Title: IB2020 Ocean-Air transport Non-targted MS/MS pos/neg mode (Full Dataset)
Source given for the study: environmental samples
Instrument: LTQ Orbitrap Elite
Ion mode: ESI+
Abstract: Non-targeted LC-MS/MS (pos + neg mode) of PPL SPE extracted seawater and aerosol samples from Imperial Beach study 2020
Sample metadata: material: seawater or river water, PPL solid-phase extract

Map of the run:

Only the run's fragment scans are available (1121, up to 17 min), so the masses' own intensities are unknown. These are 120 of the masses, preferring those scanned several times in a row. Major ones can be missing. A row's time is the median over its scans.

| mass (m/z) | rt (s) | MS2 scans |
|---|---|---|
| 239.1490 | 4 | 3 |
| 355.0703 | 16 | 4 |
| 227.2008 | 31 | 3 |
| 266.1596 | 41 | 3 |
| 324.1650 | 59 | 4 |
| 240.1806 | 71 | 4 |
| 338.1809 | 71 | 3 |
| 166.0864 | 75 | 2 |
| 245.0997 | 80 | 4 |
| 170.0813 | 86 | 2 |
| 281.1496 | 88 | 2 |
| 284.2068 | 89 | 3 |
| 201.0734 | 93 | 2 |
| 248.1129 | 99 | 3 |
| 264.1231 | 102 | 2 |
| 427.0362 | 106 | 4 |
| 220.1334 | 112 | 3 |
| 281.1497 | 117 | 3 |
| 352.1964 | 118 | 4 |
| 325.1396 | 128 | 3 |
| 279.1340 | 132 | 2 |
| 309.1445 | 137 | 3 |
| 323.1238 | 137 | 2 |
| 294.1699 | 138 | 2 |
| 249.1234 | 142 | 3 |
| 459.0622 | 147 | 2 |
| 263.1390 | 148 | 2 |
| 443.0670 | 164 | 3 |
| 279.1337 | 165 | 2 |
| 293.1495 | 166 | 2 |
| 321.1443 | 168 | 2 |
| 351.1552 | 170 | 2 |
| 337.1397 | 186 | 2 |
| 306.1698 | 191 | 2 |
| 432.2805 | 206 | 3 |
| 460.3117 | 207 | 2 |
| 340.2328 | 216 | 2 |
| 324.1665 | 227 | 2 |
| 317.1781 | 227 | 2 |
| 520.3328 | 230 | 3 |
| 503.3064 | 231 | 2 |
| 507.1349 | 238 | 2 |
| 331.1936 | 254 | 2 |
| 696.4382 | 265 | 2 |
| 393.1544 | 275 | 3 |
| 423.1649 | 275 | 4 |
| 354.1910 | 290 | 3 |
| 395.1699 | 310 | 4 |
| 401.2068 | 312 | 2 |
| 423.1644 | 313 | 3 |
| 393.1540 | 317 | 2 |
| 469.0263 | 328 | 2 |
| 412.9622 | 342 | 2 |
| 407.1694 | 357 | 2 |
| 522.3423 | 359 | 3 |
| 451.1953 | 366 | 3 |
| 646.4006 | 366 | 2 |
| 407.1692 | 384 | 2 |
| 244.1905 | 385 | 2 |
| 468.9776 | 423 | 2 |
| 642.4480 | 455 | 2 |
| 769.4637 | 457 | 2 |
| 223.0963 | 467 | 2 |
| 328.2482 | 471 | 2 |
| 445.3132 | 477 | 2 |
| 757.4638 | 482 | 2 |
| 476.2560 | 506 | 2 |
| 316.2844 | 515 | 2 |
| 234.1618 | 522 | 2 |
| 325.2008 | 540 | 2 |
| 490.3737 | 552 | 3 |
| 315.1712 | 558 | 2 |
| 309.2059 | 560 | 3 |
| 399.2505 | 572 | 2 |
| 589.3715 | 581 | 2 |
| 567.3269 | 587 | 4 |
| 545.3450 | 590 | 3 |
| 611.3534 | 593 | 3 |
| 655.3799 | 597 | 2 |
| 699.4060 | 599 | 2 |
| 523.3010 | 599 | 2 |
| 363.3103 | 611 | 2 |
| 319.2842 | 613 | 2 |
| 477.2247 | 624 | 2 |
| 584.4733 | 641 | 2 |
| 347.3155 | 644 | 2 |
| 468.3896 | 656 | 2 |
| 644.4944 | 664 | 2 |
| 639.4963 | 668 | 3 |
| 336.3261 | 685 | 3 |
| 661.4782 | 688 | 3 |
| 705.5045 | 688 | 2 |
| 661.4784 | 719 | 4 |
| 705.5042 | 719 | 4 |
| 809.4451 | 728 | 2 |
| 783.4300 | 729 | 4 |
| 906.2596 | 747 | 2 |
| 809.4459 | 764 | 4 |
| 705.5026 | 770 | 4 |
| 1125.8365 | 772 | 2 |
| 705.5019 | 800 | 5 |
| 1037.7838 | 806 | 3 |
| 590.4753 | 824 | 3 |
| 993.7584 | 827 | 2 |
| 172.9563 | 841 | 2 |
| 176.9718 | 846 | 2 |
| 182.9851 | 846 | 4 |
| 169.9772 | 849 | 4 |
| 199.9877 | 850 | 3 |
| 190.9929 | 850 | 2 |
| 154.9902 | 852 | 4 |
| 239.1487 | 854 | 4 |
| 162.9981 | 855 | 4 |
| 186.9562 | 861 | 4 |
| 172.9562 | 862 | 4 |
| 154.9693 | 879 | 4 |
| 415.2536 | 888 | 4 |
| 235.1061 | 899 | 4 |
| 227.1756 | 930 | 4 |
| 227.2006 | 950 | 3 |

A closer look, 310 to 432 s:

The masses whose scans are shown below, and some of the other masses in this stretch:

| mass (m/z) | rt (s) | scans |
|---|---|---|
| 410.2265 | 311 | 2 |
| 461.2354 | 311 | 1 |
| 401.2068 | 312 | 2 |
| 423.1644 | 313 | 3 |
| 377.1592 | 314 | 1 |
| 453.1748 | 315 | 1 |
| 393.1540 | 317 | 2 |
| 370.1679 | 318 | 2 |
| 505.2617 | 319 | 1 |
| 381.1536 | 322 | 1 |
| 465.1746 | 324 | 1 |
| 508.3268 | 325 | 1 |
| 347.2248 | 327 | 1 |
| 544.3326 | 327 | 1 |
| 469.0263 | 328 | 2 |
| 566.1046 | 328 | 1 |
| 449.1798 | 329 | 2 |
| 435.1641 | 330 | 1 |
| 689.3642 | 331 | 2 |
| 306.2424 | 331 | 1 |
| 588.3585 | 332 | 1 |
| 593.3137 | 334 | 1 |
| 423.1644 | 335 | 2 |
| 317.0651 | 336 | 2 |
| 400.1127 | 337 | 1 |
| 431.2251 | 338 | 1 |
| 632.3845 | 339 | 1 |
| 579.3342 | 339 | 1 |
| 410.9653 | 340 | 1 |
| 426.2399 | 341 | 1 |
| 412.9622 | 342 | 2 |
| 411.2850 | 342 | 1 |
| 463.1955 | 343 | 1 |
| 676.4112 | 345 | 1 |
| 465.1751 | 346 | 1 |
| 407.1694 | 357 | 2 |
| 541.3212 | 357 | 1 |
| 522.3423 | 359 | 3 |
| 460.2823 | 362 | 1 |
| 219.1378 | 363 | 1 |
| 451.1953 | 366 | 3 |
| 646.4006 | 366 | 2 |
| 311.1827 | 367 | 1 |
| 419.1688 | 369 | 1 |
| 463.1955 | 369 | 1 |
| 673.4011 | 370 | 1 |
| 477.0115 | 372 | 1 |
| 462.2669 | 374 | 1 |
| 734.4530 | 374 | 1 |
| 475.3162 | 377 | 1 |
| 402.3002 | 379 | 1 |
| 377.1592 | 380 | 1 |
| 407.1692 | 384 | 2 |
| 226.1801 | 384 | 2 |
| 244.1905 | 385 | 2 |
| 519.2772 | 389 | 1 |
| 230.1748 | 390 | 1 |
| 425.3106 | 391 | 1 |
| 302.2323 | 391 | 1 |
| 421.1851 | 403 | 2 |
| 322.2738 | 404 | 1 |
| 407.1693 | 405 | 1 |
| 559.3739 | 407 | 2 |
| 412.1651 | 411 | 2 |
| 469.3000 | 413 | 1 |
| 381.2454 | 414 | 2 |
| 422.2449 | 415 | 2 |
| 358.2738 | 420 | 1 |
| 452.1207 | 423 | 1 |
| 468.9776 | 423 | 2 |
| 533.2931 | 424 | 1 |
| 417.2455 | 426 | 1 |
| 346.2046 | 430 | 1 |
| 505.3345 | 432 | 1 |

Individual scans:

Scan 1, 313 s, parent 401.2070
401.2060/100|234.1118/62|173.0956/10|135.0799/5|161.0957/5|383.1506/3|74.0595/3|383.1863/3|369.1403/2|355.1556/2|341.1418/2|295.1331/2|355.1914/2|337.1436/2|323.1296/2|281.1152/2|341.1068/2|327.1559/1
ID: Likely formula C22H28N2O5 ([M+H]+, ion C22H29N2O5+). A better scan would help confirm this. Confidence 0.82.
Candidates for C22H28N2O5 [M+H]+, with the chance of each: CC(Cc1ccc(OCC2CNC(=O)O2)cc1)NCC(O)COc1ccccc1 (in silico), p=0.16; not listed, p=0.84

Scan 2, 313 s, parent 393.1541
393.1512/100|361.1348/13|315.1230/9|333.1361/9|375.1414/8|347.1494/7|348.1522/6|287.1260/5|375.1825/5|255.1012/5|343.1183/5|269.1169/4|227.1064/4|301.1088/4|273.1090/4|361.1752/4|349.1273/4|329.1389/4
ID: Fragment formulas: 375.1414 C20H23O7+, 349.1273 C18H21O7+, 287.1260 C17H19O4+, 269.1169 C17H17O3+, 255.1012 C16H15O3+, 227.1064 C15H15O2+. Best ion formula, uncertain: C20H25O8+.

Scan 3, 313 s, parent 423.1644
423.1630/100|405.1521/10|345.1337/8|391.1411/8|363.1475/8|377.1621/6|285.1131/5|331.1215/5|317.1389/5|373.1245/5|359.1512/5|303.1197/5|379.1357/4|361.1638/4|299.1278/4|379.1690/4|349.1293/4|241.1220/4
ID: Best ion formula, uncertain: C21H27O9+. A better scan would help confirm this.

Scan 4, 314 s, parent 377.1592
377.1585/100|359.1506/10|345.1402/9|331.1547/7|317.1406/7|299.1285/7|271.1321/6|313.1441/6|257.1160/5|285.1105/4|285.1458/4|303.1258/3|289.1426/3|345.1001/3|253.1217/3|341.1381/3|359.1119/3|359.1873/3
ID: Peaks explained: 285.1105 C17H17O4+, 271.1321 C17H19O3+, 257.1160 C16H17O3+. Likely formula C20H24O7 ([M+H]+, ion C20H25O7+).

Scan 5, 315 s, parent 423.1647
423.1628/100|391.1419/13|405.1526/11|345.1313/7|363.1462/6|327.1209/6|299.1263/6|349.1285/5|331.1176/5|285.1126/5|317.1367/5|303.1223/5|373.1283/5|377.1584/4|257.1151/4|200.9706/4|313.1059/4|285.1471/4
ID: Assigned product ions: 405.1526 C21H25O8+, 345.1313 C19H21O6+, 327.1209 C19H19O5+, 299.1263 C18H19O4+. Best ion formula, uncertain: C21H27O9+. Confidence 0.65.

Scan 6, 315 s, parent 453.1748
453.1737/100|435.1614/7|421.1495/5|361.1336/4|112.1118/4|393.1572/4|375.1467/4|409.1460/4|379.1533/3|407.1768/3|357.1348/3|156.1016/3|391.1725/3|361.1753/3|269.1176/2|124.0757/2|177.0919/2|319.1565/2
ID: Best ion formula, uncertain: C22H29O10+. This spectrum alone may not be enough to confirm it.

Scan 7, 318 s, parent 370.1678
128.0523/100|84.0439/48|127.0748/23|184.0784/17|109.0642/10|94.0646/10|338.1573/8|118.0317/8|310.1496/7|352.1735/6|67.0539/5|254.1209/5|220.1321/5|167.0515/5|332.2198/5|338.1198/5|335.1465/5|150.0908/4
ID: Likely formula C18H27NO5S ([M+H]+, ion C18H28NO5S+). Confidence 0.81.

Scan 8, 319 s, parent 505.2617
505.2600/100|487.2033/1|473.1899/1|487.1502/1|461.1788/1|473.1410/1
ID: The ion is C22H42NaO11+. Another ion of the same compound would help confirm this.

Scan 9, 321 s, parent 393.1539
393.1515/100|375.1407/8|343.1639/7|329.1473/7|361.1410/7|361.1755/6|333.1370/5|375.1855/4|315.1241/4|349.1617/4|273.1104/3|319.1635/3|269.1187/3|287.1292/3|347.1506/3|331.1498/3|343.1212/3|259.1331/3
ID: Best ion formula, uncertain: C20H25O8+.

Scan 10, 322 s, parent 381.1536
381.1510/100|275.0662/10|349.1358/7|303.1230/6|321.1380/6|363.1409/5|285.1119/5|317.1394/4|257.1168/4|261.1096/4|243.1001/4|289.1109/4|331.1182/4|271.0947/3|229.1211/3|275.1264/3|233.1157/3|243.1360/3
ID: The ion is C19H25O8+. A better scan would help confirm this.

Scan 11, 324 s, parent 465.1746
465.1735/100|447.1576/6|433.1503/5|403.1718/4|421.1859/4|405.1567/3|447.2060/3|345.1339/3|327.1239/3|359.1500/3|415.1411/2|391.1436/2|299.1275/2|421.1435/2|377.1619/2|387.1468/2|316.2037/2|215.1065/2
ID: Best ion formula, uncertain: C23H29O10+. A better scan would help confirm this.

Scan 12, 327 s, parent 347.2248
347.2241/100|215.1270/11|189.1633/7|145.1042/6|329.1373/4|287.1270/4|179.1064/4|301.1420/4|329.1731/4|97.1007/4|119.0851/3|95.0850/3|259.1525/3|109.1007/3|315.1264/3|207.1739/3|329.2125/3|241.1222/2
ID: Candidate ion formulas, none certain: C18H35O4S+, score 0.90. Top candidate: [M+H]+ of C18H34O4S. Assuming C18H35O4S+: assigned ions: 215.1270 C11H19O4+, 189.1633 C14H21+, 145.1042 C8H17S+. Mass differences fit H2O to 329.2125.

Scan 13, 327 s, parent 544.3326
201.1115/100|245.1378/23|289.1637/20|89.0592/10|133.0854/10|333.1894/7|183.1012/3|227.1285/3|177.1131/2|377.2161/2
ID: [M+NH4]+ of C24H46O12; best candidate, uncertain: O=C(CCCCCCC(=O)OCCOCCOCCOCCO)OCCOCCOCCOCCO. Confidence 0.61. Likely class: Fatty Acyls.
Candidates for C24H46O12 [M+NH4]+, with the chance of each: O=C(CCCCCCC(=O)OCCOCCOCCOCCO)OCCOCCOCCOCCO, p=0.61; not listed, p=0.39

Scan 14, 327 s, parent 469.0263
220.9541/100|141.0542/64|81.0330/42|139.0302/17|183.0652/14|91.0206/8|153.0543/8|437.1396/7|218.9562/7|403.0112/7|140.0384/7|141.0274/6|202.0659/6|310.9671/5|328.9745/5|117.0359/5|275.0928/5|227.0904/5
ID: Fragments with one fitting formula: 153.0543 C8H9O3+, 141.0542 C7H9O3+, 81.0330 C5H5O+.

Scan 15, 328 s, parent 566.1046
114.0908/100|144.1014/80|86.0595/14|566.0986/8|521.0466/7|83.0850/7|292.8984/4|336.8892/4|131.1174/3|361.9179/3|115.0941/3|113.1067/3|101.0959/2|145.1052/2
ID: Fragments with one fitting formula: 144.1014 C7H14NO2+, 114.0908 C6H12NO+, 86.0595 C4H8NO+, 83.0850 C6H11+.

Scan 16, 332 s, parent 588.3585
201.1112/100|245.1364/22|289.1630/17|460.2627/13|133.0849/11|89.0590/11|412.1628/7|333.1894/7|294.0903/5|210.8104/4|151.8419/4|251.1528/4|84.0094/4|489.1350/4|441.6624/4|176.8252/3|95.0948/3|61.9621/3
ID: Likely formula C26H50O13 ([M+NH4]+, ion C26H54NO13+). Confidence 0.89.
Candidates for C26H50O13 [M+NH4]+, with the chance of each: O=C(O)CCCCCCC(=O)OCCOCCOCCOCCOCCOCCOCCOCCOCCO (in silico), p=0.17; CC(=CCCOCCOCCOCCOCCOCCOCCOCCOCCOCCOCCO)C(=O)O, p=0.04; not listed, p=0.79

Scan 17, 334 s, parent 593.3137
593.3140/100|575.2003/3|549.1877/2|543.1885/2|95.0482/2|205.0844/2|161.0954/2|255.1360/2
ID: Elutes with scan 16, and together they fit one molecule, C26H50O13, as [M+NH4]+ there and [M+Na]+ here. Without that clue: Best ion formula, uncertain: C35H46ClN2O4+. A better scan would help confirm this. Confidence 0.74.

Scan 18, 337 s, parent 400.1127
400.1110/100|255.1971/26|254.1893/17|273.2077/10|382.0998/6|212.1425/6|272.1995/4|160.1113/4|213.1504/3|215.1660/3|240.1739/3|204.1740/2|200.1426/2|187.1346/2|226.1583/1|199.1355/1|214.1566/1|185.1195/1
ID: Mass differences fit H2O to 382.0998. Fragments with one fitting formula: 160.1113 C11H14N+.

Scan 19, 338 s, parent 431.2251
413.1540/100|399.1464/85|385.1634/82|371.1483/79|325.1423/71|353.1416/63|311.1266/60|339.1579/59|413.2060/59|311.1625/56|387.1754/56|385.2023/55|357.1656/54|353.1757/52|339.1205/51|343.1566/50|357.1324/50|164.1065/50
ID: Best ion formula, uncertain: C19H36NaO9+. Another ion of the same compound would help confirm this.

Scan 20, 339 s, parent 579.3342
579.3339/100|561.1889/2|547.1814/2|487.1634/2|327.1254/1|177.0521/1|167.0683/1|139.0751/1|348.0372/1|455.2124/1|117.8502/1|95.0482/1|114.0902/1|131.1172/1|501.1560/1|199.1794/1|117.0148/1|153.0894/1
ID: The ion is C26H52NaO12+. Another ion of the same compound would help confirm this.

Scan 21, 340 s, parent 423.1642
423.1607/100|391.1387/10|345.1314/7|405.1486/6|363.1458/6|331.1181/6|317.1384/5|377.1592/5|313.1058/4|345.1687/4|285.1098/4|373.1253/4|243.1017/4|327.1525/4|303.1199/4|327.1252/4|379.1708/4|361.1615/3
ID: Assigned ions: 345.1687 C20H25O5+, 345.1314 C19H21O6+, 313.1058 C18H17O5+. Likely formula C21H26O9 ([M+H]+, ion C21H27O9+).

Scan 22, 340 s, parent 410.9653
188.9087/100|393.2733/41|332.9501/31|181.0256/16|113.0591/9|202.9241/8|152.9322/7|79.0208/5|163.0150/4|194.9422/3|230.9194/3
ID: Likely inorganic or metal-containing ion. Confidence 0.80.

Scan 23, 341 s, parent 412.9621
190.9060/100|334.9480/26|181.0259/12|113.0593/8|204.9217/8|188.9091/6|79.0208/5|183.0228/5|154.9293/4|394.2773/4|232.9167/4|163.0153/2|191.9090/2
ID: Likely inorganic or metal-containing ion. Confidence 0.80.

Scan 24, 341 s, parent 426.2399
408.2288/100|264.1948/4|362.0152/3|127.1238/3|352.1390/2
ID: Likely formula C23H36ClNO4 ([M+H]+, ion C23H37ClNO4+). A better scan would help confirm this. Confidence 0.77.
Candidates for C23H36ClNO4 [M+H]+, with the chance of each: CC(=CCC1CCCC2(CCCC2C(C)C=CC(O)C=C(Cl)CCO)N1)C(=O)O, p=0.32; not listed, p=0.68

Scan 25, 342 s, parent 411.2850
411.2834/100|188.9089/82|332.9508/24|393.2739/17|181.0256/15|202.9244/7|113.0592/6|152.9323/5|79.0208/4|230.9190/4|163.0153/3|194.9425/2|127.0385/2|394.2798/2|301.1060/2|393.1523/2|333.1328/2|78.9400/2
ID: Best ion formula, uncertain: C22H39N2O5+. A better scan would help confirm this.

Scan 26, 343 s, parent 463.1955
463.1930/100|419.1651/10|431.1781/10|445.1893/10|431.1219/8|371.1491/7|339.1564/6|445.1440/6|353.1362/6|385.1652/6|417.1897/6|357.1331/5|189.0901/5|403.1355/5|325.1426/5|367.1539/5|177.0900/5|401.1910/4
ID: Peaks explained: 417.1897 C23H29O7+, 353.1362 C21H21O5+, 189.0901 C12H13O2+. Best ion formula, uncertain: C24H31O9+.

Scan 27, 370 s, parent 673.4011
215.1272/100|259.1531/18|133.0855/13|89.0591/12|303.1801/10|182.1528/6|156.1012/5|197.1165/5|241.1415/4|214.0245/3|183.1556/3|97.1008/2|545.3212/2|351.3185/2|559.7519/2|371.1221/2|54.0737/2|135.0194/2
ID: The ion is C31H61O15+. Confidence 0.97.

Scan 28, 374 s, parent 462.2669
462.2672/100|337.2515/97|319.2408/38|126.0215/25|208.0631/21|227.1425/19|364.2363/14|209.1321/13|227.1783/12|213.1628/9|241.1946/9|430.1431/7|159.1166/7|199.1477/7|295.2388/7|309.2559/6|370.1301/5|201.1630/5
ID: Best ion formula, uncertain: C26H40NO4S+. Confidence 0.64.

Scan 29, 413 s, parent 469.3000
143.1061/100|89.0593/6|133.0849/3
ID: The ion is C22H45O10+. Confidence 1.00. Likely class: Fatty Acyls.

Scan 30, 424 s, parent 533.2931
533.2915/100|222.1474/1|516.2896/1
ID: The ion is C24H46NaO11+. A better scan would help confirm this.

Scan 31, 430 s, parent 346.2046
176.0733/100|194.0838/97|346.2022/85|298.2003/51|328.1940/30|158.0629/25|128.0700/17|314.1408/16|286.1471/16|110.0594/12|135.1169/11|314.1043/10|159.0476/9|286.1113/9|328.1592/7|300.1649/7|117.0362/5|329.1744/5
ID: Peaks explained: 298.2003 C16H28NO4+, 194.0838 C7H16NO3S+, 176.0733 C7H14NO2S+, 158.0629 C7H12NOS+. Best ion formula, uncertain: C17H32NO4S+. Confidence 0.87.

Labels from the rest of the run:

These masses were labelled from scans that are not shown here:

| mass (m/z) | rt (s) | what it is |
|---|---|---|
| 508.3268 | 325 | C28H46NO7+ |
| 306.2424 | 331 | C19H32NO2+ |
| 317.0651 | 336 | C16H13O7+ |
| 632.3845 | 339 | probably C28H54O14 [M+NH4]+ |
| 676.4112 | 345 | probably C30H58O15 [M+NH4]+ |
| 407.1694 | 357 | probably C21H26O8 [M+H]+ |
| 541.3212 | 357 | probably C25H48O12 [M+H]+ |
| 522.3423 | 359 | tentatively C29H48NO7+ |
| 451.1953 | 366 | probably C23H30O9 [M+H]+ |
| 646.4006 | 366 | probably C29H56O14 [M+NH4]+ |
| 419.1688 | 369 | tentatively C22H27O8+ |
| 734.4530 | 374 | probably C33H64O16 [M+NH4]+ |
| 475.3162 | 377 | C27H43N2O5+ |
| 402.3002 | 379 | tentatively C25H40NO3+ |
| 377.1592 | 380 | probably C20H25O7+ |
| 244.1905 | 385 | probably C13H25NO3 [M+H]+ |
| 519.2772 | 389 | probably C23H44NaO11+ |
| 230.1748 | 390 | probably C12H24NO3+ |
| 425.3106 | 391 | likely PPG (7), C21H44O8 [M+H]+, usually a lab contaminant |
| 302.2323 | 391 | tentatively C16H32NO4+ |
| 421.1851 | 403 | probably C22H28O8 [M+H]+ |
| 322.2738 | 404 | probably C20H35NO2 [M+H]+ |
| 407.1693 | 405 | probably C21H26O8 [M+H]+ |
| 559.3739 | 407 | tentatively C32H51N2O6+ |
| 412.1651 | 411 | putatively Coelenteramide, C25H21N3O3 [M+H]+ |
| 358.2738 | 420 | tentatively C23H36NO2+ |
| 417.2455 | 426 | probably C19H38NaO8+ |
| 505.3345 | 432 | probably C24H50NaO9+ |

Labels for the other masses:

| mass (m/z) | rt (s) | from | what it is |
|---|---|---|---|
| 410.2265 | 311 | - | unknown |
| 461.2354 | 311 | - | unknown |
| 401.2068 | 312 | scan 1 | probably C22H28N2O5 [M+H]+ |
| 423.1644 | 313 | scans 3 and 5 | tentatively C21H27O9+ |
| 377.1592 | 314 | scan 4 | probably C20H24O7 [M+H]+ |
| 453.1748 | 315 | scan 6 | tentatively C22H29O10+ |
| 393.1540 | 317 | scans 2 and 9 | tentatively C20H25O8+ |
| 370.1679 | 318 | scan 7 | probably C18H27NO5S [M+H]+ |
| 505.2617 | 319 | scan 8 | probably C22H42NaO11+ |
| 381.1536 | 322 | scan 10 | probably C19H25O8+ |
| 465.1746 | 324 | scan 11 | tentatively C23H29O10+ |
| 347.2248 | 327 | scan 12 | unknown |
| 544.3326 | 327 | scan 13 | tentatively O=C(CCCCCCC(=O)OCCOCCOCCOCCO)OCCOCCOCCOCCO, C24H46O12 [M+NH4]+, usually a lab contaminant |
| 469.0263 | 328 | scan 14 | unknown |
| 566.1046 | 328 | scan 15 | unknown |
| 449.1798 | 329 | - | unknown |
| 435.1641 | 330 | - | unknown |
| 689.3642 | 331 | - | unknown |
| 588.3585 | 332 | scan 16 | probably C26H50O13 [M+NH4]+ |
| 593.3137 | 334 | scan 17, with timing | tentatively C35H46ClN2O4+, though it may just be [M+Na]+ of the molecule that gives 588.3585 (C26H50O13) |
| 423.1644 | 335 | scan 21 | probably C21H26O9 [M+H]+ |
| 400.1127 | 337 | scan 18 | unknown |
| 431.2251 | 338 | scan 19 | tentatively C19H36NaO9+ |
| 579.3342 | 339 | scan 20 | probably C26H52NaO12+ |
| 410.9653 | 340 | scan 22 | probably an inorganic or metal-containing ion |
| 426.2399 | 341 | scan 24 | probably C23H36ClNO4 [M+H]+ |
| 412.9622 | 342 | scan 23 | probably an inorganic or metal-containing ion |
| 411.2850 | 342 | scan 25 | tentatively C22H39N2O5+ |
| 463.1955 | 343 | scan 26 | tentatively C24H31O9+ |
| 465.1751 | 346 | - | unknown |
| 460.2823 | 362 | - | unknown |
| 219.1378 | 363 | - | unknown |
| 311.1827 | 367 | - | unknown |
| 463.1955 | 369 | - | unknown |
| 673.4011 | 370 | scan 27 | C31H61O15+ |
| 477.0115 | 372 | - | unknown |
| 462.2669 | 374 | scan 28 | tentatively C26H40NO4S+ |
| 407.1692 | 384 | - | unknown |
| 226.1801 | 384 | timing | probably [M+H-H2O]+ of the molecule that gives 244.1905 (C13H25NO3) |
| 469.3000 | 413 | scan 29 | C22H45O10+ |
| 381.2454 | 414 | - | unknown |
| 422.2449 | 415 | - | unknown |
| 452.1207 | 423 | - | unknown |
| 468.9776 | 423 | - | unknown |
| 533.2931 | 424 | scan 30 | probably C24H46NaO11+ |
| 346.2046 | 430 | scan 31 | tentatively C17H32NO4S+ |

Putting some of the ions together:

- At 385 s, 2 masses probably come from one molecule, C13H25NO3: 244.1905 [M+H]+ and 226.1801 [M+H-H2O]+.